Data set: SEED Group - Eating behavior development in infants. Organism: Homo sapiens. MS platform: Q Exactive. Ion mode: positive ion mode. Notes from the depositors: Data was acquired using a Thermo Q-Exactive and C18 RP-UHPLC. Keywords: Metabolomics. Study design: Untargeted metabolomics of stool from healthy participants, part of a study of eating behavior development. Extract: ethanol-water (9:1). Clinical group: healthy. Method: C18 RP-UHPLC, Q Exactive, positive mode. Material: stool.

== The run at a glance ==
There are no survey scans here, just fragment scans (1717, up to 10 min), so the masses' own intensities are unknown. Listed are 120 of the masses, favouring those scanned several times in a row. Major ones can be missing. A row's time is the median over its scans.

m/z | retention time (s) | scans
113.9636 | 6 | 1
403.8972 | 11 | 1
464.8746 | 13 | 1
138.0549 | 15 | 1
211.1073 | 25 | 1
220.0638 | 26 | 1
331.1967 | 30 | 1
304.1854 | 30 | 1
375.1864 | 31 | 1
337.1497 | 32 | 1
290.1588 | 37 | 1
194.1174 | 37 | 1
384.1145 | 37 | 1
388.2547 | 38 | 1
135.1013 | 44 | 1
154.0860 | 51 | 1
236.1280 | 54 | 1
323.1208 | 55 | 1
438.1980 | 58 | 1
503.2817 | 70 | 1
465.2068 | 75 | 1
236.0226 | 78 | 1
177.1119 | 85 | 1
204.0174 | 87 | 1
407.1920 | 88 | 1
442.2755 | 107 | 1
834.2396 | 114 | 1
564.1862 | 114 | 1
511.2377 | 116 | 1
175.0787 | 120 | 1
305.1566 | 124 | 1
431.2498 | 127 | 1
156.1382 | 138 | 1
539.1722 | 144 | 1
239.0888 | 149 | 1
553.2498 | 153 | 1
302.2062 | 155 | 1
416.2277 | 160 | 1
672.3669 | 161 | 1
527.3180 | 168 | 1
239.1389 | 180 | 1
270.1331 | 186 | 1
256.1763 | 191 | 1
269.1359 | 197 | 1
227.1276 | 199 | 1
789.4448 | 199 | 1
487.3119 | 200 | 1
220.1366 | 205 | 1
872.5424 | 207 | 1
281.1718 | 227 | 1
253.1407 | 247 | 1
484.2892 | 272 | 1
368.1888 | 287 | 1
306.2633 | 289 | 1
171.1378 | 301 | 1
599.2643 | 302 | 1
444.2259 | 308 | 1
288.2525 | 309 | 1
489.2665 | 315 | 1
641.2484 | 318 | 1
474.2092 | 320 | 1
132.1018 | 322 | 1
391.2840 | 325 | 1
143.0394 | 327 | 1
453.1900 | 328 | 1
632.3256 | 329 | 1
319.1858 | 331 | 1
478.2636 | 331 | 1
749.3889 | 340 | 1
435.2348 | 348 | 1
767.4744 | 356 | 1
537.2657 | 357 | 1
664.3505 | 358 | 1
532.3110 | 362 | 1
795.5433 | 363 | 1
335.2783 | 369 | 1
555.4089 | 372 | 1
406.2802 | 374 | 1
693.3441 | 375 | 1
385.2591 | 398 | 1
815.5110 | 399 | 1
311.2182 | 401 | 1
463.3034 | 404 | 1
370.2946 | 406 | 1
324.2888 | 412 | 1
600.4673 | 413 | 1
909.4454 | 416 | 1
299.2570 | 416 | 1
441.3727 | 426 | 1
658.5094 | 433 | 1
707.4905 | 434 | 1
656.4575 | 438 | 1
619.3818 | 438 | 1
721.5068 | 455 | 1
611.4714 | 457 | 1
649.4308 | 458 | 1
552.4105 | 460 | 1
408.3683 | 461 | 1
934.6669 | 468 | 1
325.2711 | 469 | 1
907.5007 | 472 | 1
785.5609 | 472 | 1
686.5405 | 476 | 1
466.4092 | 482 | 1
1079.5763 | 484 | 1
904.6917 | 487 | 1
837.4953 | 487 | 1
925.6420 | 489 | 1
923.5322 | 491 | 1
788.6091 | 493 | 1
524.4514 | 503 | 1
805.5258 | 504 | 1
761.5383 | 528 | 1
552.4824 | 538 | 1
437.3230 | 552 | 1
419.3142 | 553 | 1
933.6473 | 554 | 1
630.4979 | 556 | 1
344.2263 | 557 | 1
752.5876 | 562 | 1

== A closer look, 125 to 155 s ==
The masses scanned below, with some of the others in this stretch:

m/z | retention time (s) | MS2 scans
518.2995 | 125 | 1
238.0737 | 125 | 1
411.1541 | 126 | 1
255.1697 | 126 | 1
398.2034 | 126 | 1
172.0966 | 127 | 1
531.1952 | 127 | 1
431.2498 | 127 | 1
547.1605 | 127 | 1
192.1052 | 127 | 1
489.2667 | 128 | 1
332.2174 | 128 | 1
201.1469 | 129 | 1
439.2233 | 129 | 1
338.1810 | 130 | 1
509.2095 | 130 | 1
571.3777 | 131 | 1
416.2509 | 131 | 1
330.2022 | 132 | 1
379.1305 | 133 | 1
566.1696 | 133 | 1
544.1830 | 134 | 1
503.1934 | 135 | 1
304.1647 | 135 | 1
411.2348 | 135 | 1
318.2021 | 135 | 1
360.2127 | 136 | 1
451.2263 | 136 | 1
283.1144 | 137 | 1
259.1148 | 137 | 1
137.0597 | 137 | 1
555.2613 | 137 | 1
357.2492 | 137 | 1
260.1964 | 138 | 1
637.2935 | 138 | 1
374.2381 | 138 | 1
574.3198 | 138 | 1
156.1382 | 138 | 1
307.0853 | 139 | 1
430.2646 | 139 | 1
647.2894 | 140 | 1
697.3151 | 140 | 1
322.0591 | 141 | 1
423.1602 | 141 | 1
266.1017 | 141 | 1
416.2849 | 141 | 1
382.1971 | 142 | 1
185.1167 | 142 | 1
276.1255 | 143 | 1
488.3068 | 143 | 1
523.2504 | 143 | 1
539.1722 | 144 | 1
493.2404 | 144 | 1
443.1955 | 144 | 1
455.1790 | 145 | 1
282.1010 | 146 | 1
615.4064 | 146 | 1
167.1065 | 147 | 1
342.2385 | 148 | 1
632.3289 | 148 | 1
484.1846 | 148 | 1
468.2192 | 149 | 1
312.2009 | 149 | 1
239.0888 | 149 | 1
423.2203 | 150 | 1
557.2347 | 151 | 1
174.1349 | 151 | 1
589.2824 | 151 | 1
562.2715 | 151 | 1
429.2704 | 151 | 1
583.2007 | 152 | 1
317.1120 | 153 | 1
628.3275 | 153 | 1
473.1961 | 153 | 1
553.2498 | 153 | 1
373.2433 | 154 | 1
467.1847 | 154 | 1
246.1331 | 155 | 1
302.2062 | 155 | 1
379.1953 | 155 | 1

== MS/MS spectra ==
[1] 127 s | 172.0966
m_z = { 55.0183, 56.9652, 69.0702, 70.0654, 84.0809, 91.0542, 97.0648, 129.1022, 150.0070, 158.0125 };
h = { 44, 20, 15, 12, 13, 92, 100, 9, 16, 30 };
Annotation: Likely formula C8H13NO3 ([M+H]+, ion C8H14NO3+). Confidence 0.91.
Peaks: 97.0648: C6H9O+; 91.0542: C7H7+; 84.0809: C5H10N+; 70.0654: C4H8N+; 69.0702: C5H9+; 55.0183: C3H3O+

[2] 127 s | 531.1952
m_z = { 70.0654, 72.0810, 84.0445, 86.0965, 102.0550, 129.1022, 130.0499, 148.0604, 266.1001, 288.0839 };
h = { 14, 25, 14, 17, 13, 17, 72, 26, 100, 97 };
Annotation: The ion at 266.1001 would be the monomer if this is a proton-bound dimer. By mass alone: 130.0499 C5H8NO3+, 129.1022 C6H13N2O+, 102.0550 C4H8NO2+, 86.0965 C5H12N+, 84.0445 C4H6NO+, 72.0810 C4H10N+, 70.0654 C4H8N+. Commonly read as 86.0965 (leucine or isoleucine immonium), though other structures fit. Formula candidates: C26H31N2O10+ 0.13.

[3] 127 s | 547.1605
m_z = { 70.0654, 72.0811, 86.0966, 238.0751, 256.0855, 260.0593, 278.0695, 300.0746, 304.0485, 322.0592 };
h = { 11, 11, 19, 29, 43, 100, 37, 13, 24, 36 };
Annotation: By mass alone: 86.0966 C5H12N+, 72.0811 C4H10N+, 70.0654 C4H8N+. Commonly read as 86.0966 (leucine or isoleucine immonium), though other structures fit.

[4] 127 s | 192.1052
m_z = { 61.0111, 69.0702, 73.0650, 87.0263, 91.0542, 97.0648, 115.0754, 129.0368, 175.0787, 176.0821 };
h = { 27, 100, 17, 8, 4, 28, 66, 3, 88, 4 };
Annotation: Composition C8H18NO2S+; not identified further. Confidence 1.00.
Peaks: 175.0787: C8H15O2S+; 115.0754: C6H11O2+; 97.0648: C6H9O+; 91.0542: C7H7+; 87.0263: C4H7S+; 73.0650: C4H9O+; 69.0702: C5H9+; 61.0111: C2H5S+

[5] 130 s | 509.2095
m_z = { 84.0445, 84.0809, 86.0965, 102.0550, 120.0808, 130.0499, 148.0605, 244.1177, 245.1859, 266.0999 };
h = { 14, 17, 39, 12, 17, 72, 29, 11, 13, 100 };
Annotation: By mass alone: 148.0605 C5H10NO4+, 130.0499 C5H8NO3+, 120.0808 C8H10N+, 102.0550 C4H8NO2+, 86.0965 C5H12N+, 84.0809 C5H10N+, 84.0445 C4H6NO+. Commonly read as 120.0808 (phenylalanine immonium), 86.0965 (leucine or isoleucine immonium), 84.0809 (lysine or pipecolate immonium), though other structures fit. Formula candidates: C28H33N2O5S+ 0.34.

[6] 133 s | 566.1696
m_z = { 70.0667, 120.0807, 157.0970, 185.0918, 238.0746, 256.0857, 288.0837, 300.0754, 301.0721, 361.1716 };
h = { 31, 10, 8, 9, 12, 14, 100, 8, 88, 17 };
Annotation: By mass alone: 157.0970 C7H13N2O2+, 120.0807 C8H10N+.

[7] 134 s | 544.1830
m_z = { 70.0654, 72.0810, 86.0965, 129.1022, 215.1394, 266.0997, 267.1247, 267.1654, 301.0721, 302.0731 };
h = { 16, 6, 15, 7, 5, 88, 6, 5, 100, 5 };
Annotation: By mass alone: 129.1022 C6H13N2O+, 86.0965 C5H12N+, 72.0810 C4H10N+, 70.0654 C4H8N+. Commonly read as 70.0654 (proline immonium), though other structures fit.

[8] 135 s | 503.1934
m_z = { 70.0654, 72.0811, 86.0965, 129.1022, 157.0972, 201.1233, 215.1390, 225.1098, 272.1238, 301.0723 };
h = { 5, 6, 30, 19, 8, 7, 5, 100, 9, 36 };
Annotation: By mass alone: 157.0972 C7H13N2O2+, 129.1022 C6H13N2O+, 86.0965 C5H12N+, 72.0811 C4H10N+, 70.0654 C4H8N+. Commonly read as 86.0965 (leucine or isoleucine immonium), though other structures fit.

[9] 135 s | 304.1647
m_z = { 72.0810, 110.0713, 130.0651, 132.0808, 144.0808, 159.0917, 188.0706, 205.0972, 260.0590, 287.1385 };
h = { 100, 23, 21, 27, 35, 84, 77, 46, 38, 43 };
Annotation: Level 3: C16H21N3O3 | [M+H]+ | Val-trp or isomer | CC(C)C(N)C(=O)NC(Cc1c[nH]c2ccccc12)C(=O)O. (Organic acids and derivatives / Carboxylic acids and derivatives).
Peaks: 287.1385: C16H19N2O3+; 205.0972: C11H13N2O2+; 188.0706: C11H10NO2+; 159.0917: C10H11N2+; 144.0808: C10H10N+; 132.0808: C9H10N+; 130.0651: C9H8N+; 110.0713: C5H8N3+; 72.0810: C4H10N+

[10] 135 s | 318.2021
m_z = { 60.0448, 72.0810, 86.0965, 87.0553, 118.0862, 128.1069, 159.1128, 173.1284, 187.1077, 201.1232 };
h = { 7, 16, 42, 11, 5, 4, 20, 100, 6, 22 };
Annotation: Likely formula C14H27N3O5 ([M+H]+, ion C14H28N3O5+). Confidence 0.97. Class: Carboxylic acids and derivatives.
Ranked candidates for C14H27N3O5 [M+H]+: Ser-Val-Ile, CCC(C)C(NC(=O)C(NC(=O)C(N)CO)C(C)C)C(=O)O: 0.20; Ser-Val-Leu, CC(C)CC(NC(=O)C(NC(=O)C(N)CO)C(C)C)C(=O)O: 0.15; Ser-Leu-Val, CC(C)CC(NC(=O)C(N)CO)C(=O)NC(C(=O)O)C(C)C: 0.07; none of these: 0.58
Peaks: 201.1232: C9H17N2O3+; 187.1077: C8H15N2O3+; 173.1284: C8H17N2O2+; 159.1128: C7H15N2O2+; 128.1069: C7H14NO+; 118.0862: C5H12NO2+; 87.0553: C3H7N2O+; 86.0965: C5H12N+; 72.0810: C4H10N+; 60.0448: C2H6NO+

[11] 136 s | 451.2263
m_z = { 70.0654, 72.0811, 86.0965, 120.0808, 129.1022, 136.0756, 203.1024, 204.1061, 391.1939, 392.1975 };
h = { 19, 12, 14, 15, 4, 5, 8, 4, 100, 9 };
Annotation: By mass alone: 120.0808 C8H10N+, 86.0965 C5H12N+, 72.0811 C4H10N+, 70.0654 C4H8N+. Commonly read as 70.0654 (proline immonium), though other structures fit.

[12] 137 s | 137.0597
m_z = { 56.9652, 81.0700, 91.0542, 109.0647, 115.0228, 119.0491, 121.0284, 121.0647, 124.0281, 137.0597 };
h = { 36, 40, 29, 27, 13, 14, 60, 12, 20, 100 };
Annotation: Composition C8H9O2+; not identified further. May be an in-source fragment. Confidence 1.00.
Peaks: 137.0597: C8H9O2+ (precursor); 121.0284: C7H5O2+; 119.0491: C8H7O+; 109.0647: C7H9O+; 91.0542: C7H7+; 81.0700: C6H9+

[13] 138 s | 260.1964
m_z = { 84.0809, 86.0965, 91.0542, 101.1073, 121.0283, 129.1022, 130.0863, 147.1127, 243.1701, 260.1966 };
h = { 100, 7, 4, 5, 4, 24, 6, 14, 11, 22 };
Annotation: [M+H]+ of H-Lys-Leu-OH (C12H25N3O3); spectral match. CC(C)CC(NC(=O)C(N)CCCCN)C(=O)O Alternative with the same formula: Lysyl-Isoleucine (CCC(C)C(NC(=O)C(N)CCCCN)C(=O)O). Belongs to Organic acids and derivatives > Carboxylic acids and derivatives.
Peaks: 260.1966: C12H26N3O3+ (precursor); 243.1701: C12H23N2O3+; 147.1127: C6H15N2O2+; 130.0863: C6H12NO2+; 129.1022: C6H13N2O+; 101.1073: C5H13N2+; 86.0965: C5H12N+; 84.0809: C5H10N+

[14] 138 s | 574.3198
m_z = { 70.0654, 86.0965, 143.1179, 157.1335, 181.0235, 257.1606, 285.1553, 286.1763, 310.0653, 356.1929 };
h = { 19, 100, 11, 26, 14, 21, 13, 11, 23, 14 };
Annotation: Likely formula C24H43N7O9 ([M+H]+, ion C24H44N7O9+). Confidence 0.85.
Peaks: 257.1606: C11H21N4O3+; 181.0235: C7H5N2O4+; 157.1335: C8H17N2O+; 143.1179: C7H15N2O+; 86.0965: C5H12N+; 70.0654: C4H8N+

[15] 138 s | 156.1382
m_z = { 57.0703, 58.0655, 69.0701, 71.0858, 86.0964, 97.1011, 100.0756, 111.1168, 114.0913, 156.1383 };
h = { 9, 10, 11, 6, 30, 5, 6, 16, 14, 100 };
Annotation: Likely the lipid FA 9:1 amide (C9H17NO, [M+H]+). Confidence 0.77.
Peaks: 156.1383: C9H18NO+ (precursor); 114.0913: C6H12NO+; 111.1168: C8H15+; 100.0756: C5H10NO+; 97.1011: C7H13+; 86.0964: C5H12N+; 71.0858: C5H11+; 69.0701: C5H9+; 58.0655: C3H8N+; 57.0703: C4H9+

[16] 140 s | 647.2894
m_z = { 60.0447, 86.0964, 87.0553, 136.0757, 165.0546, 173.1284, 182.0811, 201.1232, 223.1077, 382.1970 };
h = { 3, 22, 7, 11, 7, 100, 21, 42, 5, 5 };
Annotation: By mass alone: 173.1284 C8H17N2O2+, 136.0757 C8H10NO+, 87.0553 C3H7N2O+, 86.0964 C5H12N+. Commonly read as 86.0964 (leucine or isoleucine immonium), though other structures fit.

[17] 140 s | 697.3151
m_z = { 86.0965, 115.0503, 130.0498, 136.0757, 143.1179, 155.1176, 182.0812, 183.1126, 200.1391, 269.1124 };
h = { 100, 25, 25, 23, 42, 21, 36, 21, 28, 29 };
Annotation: By mass alone: 143.1179 C7H15N2O+, 136.0757 C8H10NO+, 130.0498 C5H8NO3+, 115.0503 C4H7N2O2+, 86.0965 C5H12N+. Commonly read as 136.0757 (tyrosine immonium), though other structures fit.

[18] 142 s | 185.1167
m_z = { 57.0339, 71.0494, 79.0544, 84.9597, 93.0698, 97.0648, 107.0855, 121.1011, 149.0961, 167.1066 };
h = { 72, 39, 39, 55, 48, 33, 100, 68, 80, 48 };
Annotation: Level 4: C10H17O3+.
Peaks: 167.1066: C10H15O2+; 149.0961: C10H13O+; 121.1011: C9H13+; 107.0855: C8H11+; 97.0648: C6H9O+; 93.0698: C7H9+; 79.0544: C6H7+; 71.0494: C4H7O+; 57.0339: C3H5O+

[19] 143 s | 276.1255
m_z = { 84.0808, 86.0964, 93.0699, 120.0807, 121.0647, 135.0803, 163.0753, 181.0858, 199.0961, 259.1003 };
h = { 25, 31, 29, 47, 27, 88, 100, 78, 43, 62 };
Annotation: Composition C12H22NO4S+; not identified further. Confidence 1.00.
Peaks: 259.1003: C12H19O4S+; 199.0961: C10H15O4+; 181.0858: C10H13O3+; 163.0753: C10H11O2+; 135.0803: C9H11O+; 121.0647: C8H9O+; 93.0699: C7H9+

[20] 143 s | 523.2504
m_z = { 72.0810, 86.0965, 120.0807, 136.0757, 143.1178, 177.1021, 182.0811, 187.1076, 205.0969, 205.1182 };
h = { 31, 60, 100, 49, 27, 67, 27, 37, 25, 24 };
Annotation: Likely formula C23H34N6O8 ([M+H]+, ion C23H35N6O8+). Confidence 0.97. Class: Polypeptides.
Peaks: 205.1182: C8H17N2O4+; 205.0969: C11H13N2O2+; 187.1076: C8H15N2O3+; 182.0811: C9H12NO3+; 177.1021: C10H13N2O+; 143.1178: C7H15N2O+; 136.0757: C8H10NO+; 120.0807: C8H10N+; 86.0965: C5H12N+; 72.0810: C4H10N+

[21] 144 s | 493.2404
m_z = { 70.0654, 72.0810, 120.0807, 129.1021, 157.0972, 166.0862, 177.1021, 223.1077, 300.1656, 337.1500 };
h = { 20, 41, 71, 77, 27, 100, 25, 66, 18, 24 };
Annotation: Ion formula probably C22H33N6O7+. Confidence 0.57.
Peaks: 337.1500: C15H21N4O5+; 300.1656: C12H22N5O4+; 223.1077: C11H15N2O3+; 177.1021: C10H13N2O+; 166.0862: C9H12NO2+; 157.0972: C7H13N2O2+; 129.1021: C6H13N2O+; 120.0807: C8H10N+; 72.0810: C4H10N+; 70.0654: C4H8N+

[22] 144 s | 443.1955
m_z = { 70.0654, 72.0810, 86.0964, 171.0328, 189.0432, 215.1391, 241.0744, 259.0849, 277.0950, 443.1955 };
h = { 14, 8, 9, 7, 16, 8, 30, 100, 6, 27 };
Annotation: By mass alone: 86.0964 C5H12N+, 72.0810 C4H10N+, 70.0654 C4H8N+. Formula candidates: C19H31N4O6S+ 0.15.

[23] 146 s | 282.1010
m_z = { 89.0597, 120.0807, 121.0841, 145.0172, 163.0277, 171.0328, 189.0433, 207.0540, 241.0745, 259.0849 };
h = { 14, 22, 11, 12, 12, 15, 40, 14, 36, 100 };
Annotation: Reads as metal adduct ion. Confidence 0.68.

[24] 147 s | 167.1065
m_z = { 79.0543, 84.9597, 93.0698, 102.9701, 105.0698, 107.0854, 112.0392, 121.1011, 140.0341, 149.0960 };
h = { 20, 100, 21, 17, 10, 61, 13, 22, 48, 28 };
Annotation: Composition C10H15O2+; not identified further. Some main peaks are unassigned, so the spectrum may be mixed.

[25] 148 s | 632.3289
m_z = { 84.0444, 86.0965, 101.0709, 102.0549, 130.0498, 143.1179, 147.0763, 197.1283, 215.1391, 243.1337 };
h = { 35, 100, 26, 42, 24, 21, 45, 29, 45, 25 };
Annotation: By mass alone: 147.0763 C5H11N2O3+, 143.1179 C7H15N2O+, 130.0498 C5H8NO3+, 102.0549 C4H8NO2+, 101.0709 C4H9N2O+, 86.0965 C5H12N+, 84.0444 C4H6NO+. Commonly read as 86.0965 (leucine or isoleucine immonium), 84.0444 (glutamate or glutamine fragment), though other structures fit.

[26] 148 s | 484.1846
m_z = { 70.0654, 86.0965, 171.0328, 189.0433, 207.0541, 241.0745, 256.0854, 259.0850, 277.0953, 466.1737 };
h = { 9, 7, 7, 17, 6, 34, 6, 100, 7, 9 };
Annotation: By mass alone: 86.0965 C5H12N+, 70.0654 C4H8N+.

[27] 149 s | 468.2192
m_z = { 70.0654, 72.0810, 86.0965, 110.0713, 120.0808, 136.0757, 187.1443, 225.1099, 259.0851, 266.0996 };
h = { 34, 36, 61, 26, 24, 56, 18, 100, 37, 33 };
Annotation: By mass alone: 136.0757 C8H10NO+, 120.0808 C8H10N+, 110.0713 C5H8N3+, 86.0965 C5H12N+, 72.0810 C4H10N+, 70.0654 C4H8N+. Commonly read as 136.0757 (tyrosine immonium), 120.0808 (phenylalanine immonium), 110.0713 (histidine immonium), though other structures fit.

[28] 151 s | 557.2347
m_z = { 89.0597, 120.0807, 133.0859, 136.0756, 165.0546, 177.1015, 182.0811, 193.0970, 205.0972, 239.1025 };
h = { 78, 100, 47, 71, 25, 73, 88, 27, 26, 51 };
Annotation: Likely formula C26H32N6O8 ([M+H]+, ion C26H33N6O8+). Confidence 0.80.
Ranked candidates for C26H32N6O8 [M+H]+: NC(Cc1ccccc1)C(=O)NCC(=O)NCC(=O)NCC(=O)NCC(=O)NC(Cc1ccc(O)cc1)C(=O)O: 0.31; NC(=O)CC(NC(=O)C(Cc1ccccc1)NC(=O)CNC(=O)CNC(=O)C(N)Cc1ccc(O)cc1)C(=O)O: 0.04; none of these: 0.65
Peaks: 239.1025: C11H15N2O4+; 205.0972: C11H13N2O2+; 193.0970: C10H13N2O2+; 182.0811: C9H12NO3+; 177.1015: C10H13N2O+; 165.0546: C9H9O3+; 136.0756: C8H10NO+; 120.0807: C8H10N+; 89.0597: C4H9O2+

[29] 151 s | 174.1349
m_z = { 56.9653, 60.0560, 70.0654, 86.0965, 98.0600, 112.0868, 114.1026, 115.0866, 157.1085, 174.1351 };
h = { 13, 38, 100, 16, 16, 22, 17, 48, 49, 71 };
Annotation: Likely formula C6H15N5O ([M+H]+, ion C6H16N5O+). Confidence 0.94.
Ranked candidates for C6H15N5O [M+H]+: 2-amino-5-carbamimidamidopentanimidic acid, N=C(N)NCCCC(N)C(N)=O: 0.25; none of these: 0.75
Peaks: 174.1351: C6H16N5O+ (precursor); 157.1085: C6H13N4O+; 115.0866: C5H11N2O+; 114.1026: C5H12N3+; 112.0868: C5H10N3+; 70.0654: C4H8N+

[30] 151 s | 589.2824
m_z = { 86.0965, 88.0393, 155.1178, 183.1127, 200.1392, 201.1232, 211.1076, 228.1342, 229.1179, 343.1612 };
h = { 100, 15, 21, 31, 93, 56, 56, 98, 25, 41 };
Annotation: By mass alone: 155.1178 C8H15N2O+, 88.0393 C3H6NO2+, 86.0965 C5H12N+. Commonly read as 86.0965 (leucine or isoleucine immonium), though other structures fit.

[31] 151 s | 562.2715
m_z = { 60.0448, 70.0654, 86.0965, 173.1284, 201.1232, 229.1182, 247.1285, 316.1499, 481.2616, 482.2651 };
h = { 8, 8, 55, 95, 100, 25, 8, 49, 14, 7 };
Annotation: Likely formula C23H39N5O11 ([M+H]+, ion C23H40N5O11+). Confidence 0.98.
Peaks: 316.1499: C13H22N3O6+; 247.1285: C10H19N2O5+; 229.1182: C10H17N2O4+; 201.1232: C9H17N2O3+; 173.1284: C8H17N2O2+; 86.0965: C5H12N+; 70.0654: C4H8N+; 60.0448: C2H6NO+

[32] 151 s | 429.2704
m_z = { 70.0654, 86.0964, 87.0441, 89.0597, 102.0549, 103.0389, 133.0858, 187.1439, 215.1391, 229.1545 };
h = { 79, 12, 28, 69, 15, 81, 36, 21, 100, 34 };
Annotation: Composition C20H37N4O6+; not identified further. Confidence 1.00.
Peaks: 229.1545: C11H21N2O3+; 215.1391: C10H19N2O3+; 187.1439: C9H19N2O2+; 103.0389: C4H7O3+; 102.0549: C4H8NO2+; 89.0597: C4H9O2+; 87.0441: C4H7O2+; 86.0964: C5H12N+; 70.0654: C4H8N+

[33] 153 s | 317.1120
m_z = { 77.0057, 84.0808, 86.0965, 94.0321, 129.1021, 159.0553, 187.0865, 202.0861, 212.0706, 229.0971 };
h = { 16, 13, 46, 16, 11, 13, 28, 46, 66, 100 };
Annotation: Ion formula probably C16H17N2O5+. Confidence 0.61.
Peaks: 229.0971: C13H13N2O2+; 212.0706: C13H10NO2+; 202.0861: C12H12NO2+; 187.0865: C11H11N2O+; 159.0553: C9H7N2O+; 84.0808: C5H10N+

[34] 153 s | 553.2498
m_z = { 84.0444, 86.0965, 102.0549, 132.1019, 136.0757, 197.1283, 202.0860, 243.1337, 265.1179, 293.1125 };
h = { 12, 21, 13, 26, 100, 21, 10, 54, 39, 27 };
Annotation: [M+H]+ of C25H36N4O10; a weak lead is CCC(C)C(NC(=O)C(CCC(=O)O)NC(=O)C(CCC(=O)O)NC(=O)C(N)Cc1ccc(O)cc1)C(=O)O or something close to it. Confidence 0.51.
Ranked candidates for C25H36N4O10 [M+H]+: CCC(C)C(NC(=O)C(CCC(=O)O)NC(=O)C(CCC(=O)O)NC(=O)C(N)Cc1ccc(O)cc1)C(=O)O: 0.17; CC(C)CC(NC(=O)C(CCC(=O)O)NC(=O)C(CCC(=O)O)NC(=O)C(N)Cc1ccc(O)cc1)C(=O)O (in silico): 0.05; none of these: 0.78
Peaks: 293.1125: C14H17N2O5+; 265.1179: C13H17N2O4+; 243.1337: C11H19N2O4+; 202.0860: C12H12NO2+; 197.1283: C10H17N2O2+; 136.0757: C8H10NO+; 132.1019: C6H14NO2+; 102.0549: C4H8NO2+; 86.0965: C5H12N+; 84.0444: C4H6NO+

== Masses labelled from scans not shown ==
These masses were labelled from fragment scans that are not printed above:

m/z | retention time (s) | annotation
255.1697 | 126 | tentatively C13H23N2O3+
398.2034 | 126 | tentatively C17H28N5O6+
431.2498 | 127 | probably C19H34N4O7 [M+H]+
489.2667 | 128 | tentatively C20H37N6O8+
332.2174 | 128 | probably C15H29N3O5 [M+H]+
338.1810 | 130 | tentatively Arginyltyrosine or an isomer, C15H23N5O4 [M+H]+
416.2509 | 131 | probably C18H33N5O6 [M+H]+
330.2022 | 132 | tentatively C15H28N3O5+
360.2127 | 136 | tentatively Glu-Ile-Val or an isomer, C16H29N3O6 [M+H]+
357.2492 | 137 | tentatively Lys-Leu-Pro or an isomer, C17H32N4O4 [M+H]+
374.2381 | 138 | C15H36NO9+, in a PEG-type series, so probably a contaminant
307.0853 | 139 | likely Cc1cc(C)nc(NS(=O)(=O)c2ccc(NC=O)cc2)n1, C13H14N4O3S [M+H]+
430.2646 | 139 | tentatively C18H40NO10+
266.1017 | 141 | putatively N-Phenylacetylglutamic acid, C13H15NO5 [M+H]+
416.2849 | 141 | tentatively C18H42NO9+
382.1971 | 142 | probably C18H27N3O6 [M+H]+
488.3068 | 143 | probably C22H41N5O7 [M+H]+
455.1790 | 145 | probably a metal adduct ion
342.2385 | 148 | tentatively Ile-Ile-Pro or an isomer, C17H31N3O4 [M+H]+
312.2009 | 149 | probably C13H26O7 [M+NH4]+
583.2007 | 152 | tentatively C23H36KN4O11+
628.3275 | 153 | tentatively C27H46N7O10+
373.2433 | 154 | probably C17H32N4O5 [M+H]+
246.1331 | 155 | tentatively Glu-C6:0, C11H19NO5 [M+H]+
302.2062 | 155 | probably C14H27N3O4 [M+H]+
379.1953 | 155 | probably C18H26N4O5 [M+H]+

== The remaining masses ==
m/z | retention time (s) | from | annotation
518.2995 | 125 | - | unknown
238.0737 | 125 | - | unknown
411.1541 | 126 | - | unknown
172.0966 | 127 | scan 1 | probably C8H13NO3 [M+H]+
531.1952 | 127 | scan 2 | unknown
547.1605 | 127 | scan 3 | unknown
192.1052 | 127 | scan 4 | C8H18NO2S+
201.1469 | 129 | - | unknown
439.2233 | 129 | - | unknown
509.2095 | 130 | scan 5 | unknown
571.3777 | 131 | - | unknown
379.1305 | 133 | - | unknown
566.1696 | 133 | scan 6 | unknown
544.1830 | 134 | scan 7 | unknown
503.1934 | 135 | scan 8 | unknown
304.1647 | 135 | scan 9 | tentatively Val-trp or an isomer, C16H21N3O3 [M+H]+
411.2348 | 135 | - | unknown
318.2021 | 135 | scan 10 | probably C14H27N3O5 [M+H]+
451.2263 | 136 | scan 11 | unknown
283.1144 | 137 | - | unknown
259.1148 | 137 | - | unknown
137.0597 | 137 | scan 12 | C8H9O2+
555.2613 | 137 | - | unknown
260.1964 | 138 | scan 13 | putatively H-Lys-Leu-OH or an isomer, C12H25N3O3 [M+H]+
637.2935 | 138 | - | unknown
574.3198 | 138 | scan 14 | probably C24H43N7O9 [M+H]+
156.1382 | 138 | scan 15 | likely FA 9:1 amide, C9H17NO [M+H]+
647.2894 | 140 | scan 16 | unknown
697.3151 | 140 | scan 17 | unknown
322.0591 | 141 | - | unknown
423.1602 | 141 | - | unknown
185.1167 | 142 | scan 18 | C10H17O3+
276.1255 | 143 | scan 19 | C12H22NO4S+
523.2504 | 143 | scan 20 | probably C23H34N6O8 [M+H]+
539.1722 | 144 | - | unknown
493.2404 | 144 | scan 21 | tentatively C22H33N6O7+
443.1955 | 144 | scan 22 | unknown
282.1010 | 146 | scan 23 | probably a metal adduct ion
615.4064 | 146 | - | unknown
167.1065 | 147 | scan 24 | probably C10H15O2+ (the spectrum may be mixed)
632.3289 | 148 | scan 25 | unknown
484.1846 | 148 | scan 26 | unknown
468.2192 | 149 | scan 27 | unknown
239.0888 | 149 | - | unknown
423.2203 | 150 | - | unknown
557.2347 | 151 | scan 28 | probably C26H32N6O8 [M+H]+
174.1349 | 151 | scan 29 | probably C6H15N5O [M+H]+
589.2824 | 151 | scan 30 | unknown
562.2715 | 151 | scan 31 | probably C23H39N5O11 [M+H]+
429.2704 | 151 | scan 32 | C20H37N4O6+
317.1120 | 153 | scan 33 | tentatively C16H17N2O5+
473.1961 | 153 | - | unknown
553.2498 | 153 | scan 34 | tentatively CCC(C)C(NC(=O)C(CCC(=O)O)NC(=O)C(CCC(=O)O)NC(=O)C(N)Cc1ccc(O)cc1)C(=O)O or an isomer, C25H36N4O10 [M+H]+
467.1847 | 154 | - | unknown